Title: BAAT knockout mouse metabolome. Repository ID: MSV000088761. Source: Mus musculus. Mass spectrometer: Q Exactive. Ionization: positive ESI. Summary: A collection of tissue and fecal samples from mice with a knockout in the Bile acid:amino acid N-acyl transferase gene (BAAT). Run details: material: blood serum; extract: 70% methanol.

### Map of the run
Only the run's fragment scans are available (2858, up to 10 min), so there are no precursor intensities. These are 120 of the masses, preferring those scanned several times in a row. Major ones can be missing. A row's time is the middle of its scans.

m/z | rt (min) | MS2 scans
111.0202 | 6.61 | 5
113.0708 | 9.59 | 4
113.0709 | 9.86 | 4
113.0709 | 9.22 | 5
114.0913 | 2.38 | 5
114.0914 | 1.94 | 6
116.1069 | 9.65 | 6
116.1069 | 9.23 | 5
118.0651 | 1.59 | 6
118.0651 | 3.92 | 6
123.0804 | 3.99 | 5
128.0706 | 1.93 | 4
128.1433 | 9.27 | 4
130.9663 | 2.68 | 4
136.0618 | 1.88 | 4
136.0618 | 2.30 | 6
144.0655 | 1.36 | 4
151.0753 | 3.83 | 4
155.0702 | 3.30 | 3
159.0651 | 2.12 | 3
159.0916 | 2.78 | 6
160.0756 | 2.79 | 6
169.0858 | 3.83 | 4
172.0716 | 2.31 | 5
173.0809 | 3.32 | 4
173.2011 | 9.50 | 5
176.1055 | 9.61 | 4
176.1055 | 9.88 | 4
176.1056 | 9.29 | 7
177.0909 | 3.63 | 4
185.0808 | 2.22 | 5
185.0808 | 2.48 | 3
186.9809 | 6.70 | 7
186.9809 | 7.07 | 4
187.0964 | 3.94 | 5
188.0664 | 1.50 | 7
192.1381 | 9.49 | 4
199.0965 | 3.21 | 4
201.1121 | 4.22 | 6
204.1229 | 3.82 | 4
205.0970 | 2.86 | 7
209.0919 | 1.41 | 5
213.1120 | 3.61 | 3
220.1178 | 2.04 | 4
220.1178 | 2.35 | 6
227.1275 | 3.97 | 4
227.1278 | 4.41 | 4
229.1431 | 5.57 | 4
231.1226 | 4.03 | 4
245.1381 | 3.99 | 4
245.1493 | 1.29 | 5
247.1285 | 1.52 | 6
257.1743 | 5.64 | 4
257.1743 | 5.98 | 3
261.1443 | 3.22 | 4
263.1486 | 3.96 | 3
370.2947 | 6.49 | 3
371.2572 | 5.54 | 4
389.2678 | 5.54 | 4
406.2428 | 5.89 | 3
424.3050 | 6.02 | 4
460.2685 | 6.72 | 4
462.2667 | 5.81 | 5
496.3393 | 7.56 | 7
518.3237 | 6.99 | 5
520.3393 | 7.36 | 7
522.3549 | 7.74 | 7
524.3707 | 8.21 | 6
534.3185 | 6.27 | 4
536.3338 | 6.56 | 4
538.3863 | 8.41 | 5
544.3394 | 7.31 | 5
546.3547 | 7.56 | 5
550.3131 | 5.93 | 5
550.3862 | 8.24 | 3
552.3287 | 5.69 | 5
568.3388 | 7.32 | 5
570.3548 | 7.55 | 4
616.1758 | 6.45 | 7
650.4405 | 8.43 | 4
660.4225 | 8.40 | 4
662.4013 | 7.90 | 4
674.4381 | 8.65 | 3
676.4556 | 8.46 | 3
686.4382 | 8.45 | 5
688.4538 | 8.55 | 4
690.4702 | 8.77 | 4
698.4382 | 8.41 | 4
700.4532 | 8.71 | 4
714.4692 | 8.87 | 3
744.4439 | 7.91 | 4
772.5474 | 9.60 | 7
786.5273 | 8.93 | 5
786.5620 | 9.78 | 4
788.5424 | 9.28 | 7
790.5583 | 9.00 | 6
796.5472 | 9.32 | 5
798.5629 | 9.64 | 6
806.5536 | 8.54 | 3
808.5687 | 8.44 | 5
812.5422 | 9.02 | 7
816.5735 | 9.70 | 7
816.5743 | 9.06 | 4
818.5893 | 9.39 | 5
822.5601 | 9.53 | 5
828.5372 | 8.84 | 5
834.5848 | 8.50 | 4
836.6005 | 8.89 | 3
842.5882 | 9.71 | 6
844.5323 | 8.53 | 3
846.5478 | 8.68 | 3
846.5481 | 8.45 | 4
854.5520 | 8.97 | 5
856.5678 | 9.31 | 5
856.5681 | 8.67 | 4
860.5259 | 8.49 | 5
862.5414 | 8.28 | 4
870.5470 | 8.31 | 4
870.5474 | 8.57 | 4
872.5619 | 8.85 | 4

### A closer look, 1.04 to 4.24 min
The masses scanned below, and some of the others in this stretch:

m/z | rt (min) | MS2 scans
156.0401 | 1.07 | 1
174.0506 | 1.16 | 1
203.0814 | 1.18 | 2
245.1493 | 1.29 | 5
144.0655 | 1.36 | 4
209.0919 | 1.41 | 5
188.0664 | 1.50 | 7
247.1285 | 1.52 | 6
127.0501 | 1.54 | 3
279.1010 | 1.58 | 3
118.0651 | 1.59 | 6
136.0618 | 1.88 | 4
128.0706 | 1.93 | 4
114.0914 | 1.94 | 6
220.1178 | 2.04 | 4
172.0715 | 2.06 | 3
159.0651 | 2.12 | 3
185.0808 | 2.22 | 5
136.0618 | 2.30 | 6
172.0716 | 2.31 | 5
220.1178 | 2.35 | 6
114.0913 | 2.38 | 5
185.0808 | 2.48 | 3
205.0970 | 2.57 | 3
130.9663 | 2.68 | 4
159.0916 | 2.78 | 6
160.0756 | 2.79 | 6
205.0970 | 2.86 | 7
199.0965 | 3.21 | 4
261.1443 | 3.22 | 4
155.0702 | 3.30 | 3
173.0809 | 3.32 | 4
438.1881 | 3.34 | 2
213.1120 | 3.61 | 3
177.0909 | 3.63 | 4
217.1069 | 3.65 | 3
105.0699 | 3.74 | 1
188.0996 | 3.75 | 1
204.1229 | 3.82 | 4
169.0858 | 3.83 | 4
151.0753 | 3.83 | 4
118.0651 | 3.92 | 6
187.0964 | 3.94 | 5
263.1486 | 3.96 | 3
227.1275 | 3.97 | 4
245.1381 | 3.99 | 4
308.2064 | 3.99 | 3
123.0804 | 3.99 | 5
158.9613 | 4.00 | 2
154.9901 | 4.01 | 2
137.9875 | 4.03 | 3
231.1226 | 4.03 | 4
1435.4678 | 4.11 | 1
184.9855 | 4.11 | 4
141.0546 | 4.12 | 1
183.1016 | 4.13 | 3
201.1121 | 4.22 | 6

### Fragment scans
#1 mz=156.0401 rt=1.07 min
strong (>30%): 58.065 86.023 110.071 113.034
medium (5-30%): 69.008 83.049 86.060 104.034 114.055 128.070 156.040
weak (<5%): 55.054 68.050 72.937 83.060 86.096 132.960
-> Composition C5H6N3O3+; not identified further. May be an in-source fragment. Much of the strong signal is not assigned to this ion.

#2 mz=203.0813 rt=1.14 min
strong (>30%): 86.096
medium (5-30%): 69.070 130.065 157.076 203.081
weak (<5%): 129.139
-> Composition C11H11N2O2+; not identified further. This scan alone may not settle the call. Much of the strong signal is not assigned to this ion.

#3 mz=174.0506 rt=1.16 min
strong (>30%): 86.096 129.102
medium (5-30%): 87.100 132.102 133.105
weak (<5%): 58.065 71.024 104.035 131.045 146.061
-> Unassigned.

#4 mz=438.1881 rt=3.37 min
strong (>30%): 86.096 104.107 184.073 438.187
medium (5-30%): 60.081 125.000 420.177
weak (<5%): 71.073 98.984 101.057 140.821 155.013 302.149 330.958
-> Formula candidates: C23H29NNaO6+, score 0.72. Top candidate: [M+Na]+ of C23H29NO6. Assuming C23H29NNaO6+: assigned product ions: 420.177 C23H27NNaO5+, 104.107 C5H14NO+, 86.096 C5H12N+, 60.081 C3H10N+.

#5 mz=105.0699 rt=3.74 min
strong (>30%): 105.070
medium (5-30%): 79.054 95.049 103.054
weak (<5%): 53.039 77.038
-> Composition C8H9+; not identified further.

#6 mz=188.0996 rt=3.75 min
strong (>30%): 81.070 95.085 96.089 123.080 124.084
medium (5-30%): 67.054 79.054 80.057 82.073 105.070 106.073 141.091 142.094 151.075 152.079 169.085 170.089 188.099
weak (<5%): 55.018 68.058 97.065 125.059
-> Ion C9H15O4+, likely [M+H]+ of C9H14O4; structure open. What was isolated is the M+1 isotope of that ion. Estimated probability 0.78.

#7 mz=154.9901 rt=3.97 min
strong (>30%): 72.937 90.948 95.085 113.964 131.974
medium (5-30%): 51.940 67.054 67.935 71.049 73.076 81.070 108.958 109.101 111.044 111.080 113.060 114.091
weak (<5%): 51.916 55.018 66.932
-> Likely inorganic or metal-containing ion. Estimated probability 0.80.

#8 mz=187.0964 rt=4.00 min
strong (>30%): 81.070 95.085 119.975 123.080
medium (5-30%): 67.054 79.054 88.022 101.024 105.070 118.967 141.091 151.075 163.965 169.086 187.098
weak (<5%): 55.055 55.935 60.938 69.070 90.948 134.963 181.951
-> Ion C9H15O4+, likely [M+H]+ of C9H14O4; structure open. Estimated probability 0.79.
Annotated peaks:
- 187.098: precursor
- 169.086: C9H13O3+
- 151.075: C9H11O2+
- 141.091: C8H13O2+
- 123.080: C8H11O+
- 105.070: C8H9+
- 101.024: C4H5O3+
- 95.085: C7H11+
- 81.070: C6H9+
- 79.054: C6H7+
- 67.054: C5H7+
- 55.055: C4H7+

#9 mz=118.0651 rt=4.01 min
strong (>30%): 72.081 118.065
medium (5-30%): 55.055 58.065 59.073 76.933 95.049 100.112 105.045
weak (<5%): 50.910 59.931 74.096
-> Composition C8H8N+; not identified further.

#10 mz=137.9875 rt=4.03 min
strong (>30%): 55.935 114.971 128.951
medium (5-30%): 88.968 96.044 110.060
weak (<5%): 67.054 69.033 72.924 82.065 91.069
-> Likely inorganic or metal-containing ion. Estimated probability 0.80.

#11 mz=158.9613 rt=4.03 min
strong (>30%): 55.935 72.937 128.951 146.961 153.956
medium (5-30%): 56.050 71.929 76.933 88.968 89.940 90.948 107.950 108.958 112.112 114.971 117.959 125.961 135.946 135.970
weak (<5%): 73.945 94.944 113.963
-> Likely salt cluster ion. Estimated probability 0.80.

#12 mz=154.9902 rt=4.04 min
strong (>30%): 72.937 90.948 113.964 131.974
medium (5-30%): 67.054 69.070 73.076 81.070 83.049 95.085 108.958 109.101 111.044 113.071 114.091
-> Likely inorganic or metal-containing ion. Estimated probability 0.80.

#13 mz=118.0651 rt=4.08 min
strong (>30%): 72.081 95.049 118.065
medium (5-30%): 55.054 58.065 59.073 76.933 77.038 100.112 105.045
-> Composition C8H8N+; not identified further.

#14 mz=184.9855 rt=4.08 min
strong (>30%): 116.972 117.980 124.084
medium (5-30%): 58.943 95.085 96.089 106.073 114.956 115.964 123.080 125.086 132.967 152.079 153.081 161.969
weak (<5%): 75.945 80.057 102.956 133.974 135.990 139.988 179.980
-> Likely inorganic or metal-containing ion. This scan alone may not settle the call. Estimated probability 0.78.

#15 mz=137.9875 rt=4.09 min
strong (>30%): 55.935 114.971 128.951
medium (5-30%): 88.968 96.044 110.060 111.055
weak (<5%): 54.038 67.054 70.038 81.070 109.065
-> Likely inorganic or metal-containing ion. Estimated probability 0.80.

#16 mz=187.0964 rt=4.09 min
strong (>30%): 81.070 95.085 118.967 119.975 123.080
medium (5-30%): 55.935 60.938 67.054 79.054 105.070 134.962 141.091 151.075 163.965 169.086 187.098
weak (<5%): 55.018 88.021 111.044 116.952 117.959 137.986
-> Ion C9H15O4+, likely [M+H]+ of C9H14O4; structure open. Estimated probability 0.79.
Annotated peaks:
- 187.098: precursor
- 169.086: C9H13O3+
- 151.075: C9H11O2+
- 141.091: C8H13O2+
- 123.080: C8H11O+
- 105.070: C8H9+
- 95.085: C7H11+
- 81.070: C6H9+
- 79.054: C6H7+
- 67.054: C5H7+

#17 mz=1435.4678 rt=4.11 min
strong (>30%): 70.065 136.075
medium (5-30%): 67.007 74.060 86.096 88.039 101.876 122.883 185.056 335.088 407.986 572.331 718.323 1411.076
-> Low-mass fragments fit 136.075 C8H10NO+, 88.039 C3H6NO2+, 86.096 C5H12N+, 74.060 C3H8NO+, 70.065 C4H8N+.

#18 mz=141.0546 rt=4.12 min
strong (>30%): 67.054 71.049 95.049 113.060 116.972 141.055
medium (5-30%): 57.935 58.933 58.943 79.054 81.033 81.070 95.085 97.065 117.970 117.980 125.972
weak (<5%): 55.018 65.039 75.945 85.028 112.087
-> Composition C7H9O3+; not identified further. Estimated probability 0.99.
Annotated peaks:
- 141.055: precursor
- 113.060: C6H9O2+
- 97.065: C6H9O+
- 95.049: C6H7O+
- 85.028: C4H5O2+
- 81.033: C5H5O+
- 79.054: C6H7+
- 71.049: C4H7O+
- 67.054: C5H7+
- 65.039: C5H5+

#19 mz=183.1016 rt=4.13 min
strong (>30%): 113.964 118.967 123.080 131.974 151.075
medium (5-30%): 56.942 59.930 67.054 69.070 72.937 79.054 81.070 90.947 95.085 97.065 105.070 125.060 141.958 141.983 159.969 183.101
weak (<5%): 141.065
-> Composition C10H15O3+; not identified further. May be an in-source fragment. Much of the strong signal is not assigned to this ion.

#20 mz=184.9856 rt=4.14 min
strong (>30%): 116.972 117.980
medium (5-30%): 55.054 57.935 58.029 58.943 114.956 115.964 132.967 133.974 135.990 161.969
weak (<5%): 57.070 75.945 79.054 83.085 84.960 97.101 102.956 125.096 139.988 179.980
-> Likely inorganic or metal-containing ion. Estimated probability 0.80.

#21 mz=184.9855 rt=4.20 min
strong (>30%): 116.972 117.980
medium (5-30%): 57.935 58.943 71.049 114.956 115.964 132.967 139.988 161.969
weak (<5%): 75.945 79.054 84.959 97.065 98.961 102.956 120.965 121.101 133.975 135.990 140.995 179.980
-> Likely inorganic or metal-containing ion. Estimated probability 0.80.

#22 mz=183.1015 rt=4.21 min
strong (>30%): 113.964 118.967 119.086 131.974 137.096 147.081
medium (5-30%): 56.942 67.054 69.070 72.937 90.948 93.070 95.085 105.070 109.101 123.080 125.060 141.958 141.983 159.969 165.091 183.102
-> Ion C10H15O3+, likely [M+H]+ of C10H14O3; structure open. Estimated probability 0.85.
Annotated peaks:
- 183.102: precursor
- 165.091: C10H13O2+
- 147.081: C10H11O+
- 137.096: C9H13O+
- 125.060: C7H9O2+
- 123.080: C8H11O+
- 119.086: C9H11+
- 109.101: C8H13+
- 105.070: C8H9+
- 95.085: C7H11+
- 93.070: C7H9+
- 69.070: C5H9+
- 67.054: C5H7+

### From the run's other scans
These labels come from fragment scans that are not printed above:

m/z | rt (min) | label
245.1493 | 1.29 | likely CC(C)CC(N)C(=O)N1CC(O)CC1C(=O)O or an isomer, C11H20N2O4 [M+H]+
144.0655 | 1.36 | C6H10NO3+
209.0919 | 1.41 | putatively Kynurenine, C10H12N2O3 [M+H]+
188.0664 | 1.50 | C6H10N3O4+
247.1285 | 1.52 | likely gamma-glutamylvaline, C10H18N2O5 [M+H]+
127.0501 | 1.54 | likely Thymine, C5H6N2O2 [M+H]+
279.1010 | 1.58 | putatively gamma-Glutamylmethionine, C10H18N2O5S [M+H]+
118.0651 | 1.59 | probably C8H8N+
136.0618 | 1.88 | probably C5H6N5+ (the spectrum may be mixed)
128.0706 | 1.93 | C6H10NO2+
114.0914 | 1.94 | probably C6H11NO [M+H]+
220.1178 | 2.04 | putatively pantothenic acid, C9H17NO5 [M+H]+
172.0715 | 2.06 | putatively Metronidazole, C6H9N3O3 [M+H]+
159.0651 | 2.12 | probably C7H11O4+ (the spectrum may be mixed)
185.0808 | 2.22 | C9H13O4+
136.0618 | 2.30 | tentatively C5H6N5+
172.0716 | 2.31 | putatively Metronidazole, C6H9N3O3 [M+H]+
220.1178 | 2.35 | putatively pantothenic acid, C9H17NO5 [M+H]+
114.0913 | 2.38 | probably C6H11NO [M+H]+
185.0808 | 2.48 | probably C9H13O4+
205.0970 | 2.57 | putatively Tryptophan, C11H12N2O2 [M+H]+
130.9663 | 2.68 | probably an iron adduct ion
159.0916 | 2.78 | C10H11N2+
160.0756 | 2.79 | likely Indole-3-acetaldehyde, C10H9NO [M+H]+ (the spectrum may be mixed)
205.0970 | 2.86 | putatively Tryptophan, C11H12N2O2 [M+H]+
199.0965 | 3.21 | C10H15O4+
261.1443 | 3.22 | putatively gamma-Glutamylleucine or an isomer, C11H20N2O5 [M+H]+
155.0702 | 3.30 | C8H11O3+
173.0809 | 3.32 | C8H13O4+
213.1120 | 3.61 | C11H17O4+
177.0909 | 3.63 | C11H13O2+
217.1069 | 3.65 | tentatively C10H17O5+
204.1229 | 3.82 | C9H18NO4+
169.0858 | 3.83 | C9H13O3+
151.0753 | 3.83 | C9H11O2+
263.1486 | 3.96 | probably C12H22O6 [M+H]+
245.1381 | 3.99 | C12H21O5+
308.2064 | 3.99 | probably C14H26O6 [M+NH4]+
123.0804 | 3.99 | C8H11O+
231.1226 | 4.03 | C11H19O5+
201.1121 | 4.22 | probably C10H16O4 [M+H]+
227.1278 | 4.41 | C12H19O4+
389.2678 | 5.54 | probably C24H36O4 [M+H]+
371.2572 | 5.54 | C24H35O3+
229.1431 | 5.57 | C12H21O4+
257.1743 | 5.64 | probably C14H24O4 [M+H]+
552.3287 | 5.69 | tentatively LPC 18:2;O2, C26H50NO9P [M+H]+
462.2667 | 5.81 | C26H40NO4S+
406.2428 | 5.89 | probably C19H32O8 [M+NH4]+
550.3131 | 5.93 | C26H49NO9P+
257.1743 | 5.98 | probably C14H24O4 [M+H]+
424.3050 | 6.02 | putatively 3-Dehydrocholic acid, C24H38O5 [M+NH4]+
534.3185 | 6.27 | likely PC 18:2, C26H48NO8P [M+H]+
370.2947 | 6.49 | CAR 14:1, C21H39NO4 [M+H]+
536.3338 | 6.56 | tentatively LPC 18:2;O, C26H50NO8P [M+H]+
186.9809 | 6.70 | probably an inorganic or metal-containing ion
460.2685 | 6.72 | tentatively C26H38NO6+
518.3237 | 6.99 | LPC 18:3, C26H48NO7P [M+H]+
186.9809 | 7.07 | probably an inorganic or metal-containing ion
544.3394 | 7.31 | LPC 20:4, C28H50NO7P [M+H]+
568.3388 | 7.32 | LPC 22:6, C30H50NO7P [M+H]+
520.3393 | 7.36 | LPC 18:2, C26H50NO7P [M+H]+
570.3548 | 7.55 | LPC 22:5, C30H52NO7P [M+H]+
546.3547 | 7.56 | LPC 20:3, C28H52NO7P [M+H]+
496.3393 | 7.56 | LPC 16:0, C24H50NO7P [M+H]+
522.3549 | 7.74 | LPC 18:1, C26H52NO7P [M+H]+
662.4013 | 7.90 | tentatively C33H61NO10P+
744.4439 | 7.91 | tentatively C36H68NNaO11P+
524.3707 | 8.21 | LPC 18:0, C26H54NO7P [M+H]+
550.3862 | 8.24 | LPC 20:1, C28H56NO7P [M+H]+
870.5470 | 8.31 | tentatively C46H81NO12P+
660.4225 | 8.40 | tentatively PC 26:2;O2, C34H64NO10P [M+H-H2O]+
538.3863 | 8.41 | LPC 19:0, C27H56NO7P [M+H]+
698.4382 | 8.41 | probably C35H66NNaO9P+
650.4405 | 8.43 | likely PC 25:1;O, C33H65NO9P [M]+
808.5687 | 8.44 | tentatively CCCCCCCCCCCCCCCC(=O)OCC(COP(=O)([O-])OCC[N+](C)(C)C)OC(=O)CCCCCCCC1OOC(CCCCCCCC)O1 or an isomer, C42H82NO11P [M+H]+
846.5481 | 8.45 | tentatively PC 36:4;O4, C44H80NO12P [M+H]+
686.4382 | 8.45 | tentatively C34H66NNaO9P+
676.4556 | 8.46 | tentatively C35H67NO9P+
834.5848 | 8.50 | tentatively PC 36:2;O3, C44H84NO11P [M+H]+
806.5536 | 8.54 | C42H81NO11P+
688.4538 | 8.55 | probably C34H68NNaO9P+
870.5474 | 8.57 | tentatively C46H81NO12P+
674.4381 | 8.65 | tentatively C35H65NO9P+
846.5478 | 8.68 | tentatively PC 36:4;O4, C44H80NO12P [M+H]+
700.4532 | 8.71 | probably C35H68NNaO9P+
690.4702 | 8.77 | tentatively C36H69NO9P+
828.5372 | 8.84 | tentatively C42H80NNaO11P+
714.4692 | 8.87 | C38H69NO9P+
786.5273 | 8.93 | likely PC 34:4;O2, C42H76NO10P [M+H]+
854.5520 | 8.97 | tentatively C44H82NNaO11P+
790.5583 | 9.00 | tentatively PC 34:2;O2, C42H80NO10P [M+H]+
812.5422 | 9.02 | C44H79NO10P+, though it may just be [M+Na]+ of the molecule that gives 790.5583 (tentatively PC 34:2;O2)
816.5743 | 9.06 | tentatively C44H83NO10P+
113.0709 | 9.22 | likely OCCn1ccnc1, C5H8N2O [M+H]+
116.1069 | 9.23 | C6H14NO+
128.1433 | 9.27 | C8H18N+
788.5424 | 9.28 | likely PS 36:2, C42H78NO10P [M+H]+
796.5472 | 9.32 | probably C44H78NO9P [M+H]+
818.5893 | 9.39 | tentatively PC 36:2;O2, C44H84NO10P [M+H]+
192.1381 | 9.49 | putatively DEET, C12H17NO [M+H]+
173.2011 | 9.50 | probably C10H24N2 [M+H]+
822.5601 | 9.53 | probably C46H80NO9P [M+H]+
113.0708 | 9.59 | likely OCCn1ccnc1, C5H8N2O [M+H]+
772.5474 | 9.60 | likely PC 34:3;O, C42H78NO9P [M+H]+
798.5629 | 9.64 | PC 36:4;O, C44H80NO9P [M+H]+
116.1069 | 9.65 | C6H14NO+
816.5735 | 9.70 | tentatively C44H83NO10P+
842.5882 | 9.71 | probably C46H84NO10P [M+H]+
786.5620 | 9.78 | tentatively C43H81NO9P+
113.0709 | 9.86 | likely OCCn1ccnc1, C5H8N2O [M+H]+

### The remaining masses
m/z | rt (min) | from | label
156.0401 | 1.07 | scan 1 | probably C5H6N3O3+ (the spectrum may be mixed)
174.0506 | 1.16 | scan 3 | unassigned
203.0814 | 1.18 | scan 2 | probably C11H11N2O2+ (the spectrum may be mixed)
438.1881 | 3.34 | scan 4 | unassigned
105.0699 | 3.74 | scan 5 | probably C8H9+
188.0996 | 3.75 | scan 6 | perhaps an isotope peak of C9H15O4+
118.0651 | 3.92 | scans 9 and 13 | probably C8H8N+
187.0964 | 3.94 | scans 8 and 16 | probably C9H14O4 [M+H]+
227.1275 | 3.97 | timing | probably [M+H-2H2O]+ of the molecule that gives 263.1486 (C12H22O6)
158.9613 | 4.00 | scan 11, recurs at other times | probably a salt cluster ion (perhaps background, or a peak's tail)
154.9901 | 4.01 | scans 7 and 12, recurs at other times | probably an inorganic or metal-containing ion (perhaps background, or a peak's tail)
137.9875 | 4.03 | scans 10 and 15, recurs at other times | probably an inorganic or metal-containing ion (perhaps background, or a peak's tail)
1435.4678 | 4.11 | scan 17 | unassigned
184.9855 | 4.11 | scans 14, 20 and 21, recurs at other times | probably an inorganic or metal-containing ion (perhaps background, or a peak's tail)
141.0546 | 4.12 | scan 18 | C7H9O3+
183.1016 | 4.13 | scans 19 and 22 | probably C10H14O3 [M+H]+
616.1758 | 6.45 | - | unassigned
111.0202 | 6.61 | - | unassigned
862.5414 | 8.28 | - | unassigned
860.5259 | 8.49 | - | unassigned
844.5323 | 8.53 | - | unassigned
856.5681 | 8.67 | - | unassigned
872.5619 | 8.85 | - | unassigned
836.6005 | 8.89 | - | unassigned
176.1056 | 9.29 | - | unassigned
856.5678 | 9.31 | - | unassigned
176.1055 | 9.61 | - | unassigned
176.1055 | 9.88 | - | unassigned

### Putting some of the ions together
- At 3.96 min, 2 masses probably come from one molecule, C12H22O6: 263.1486 [M+H]+ and 227.1275 [M+H-2H2O]+.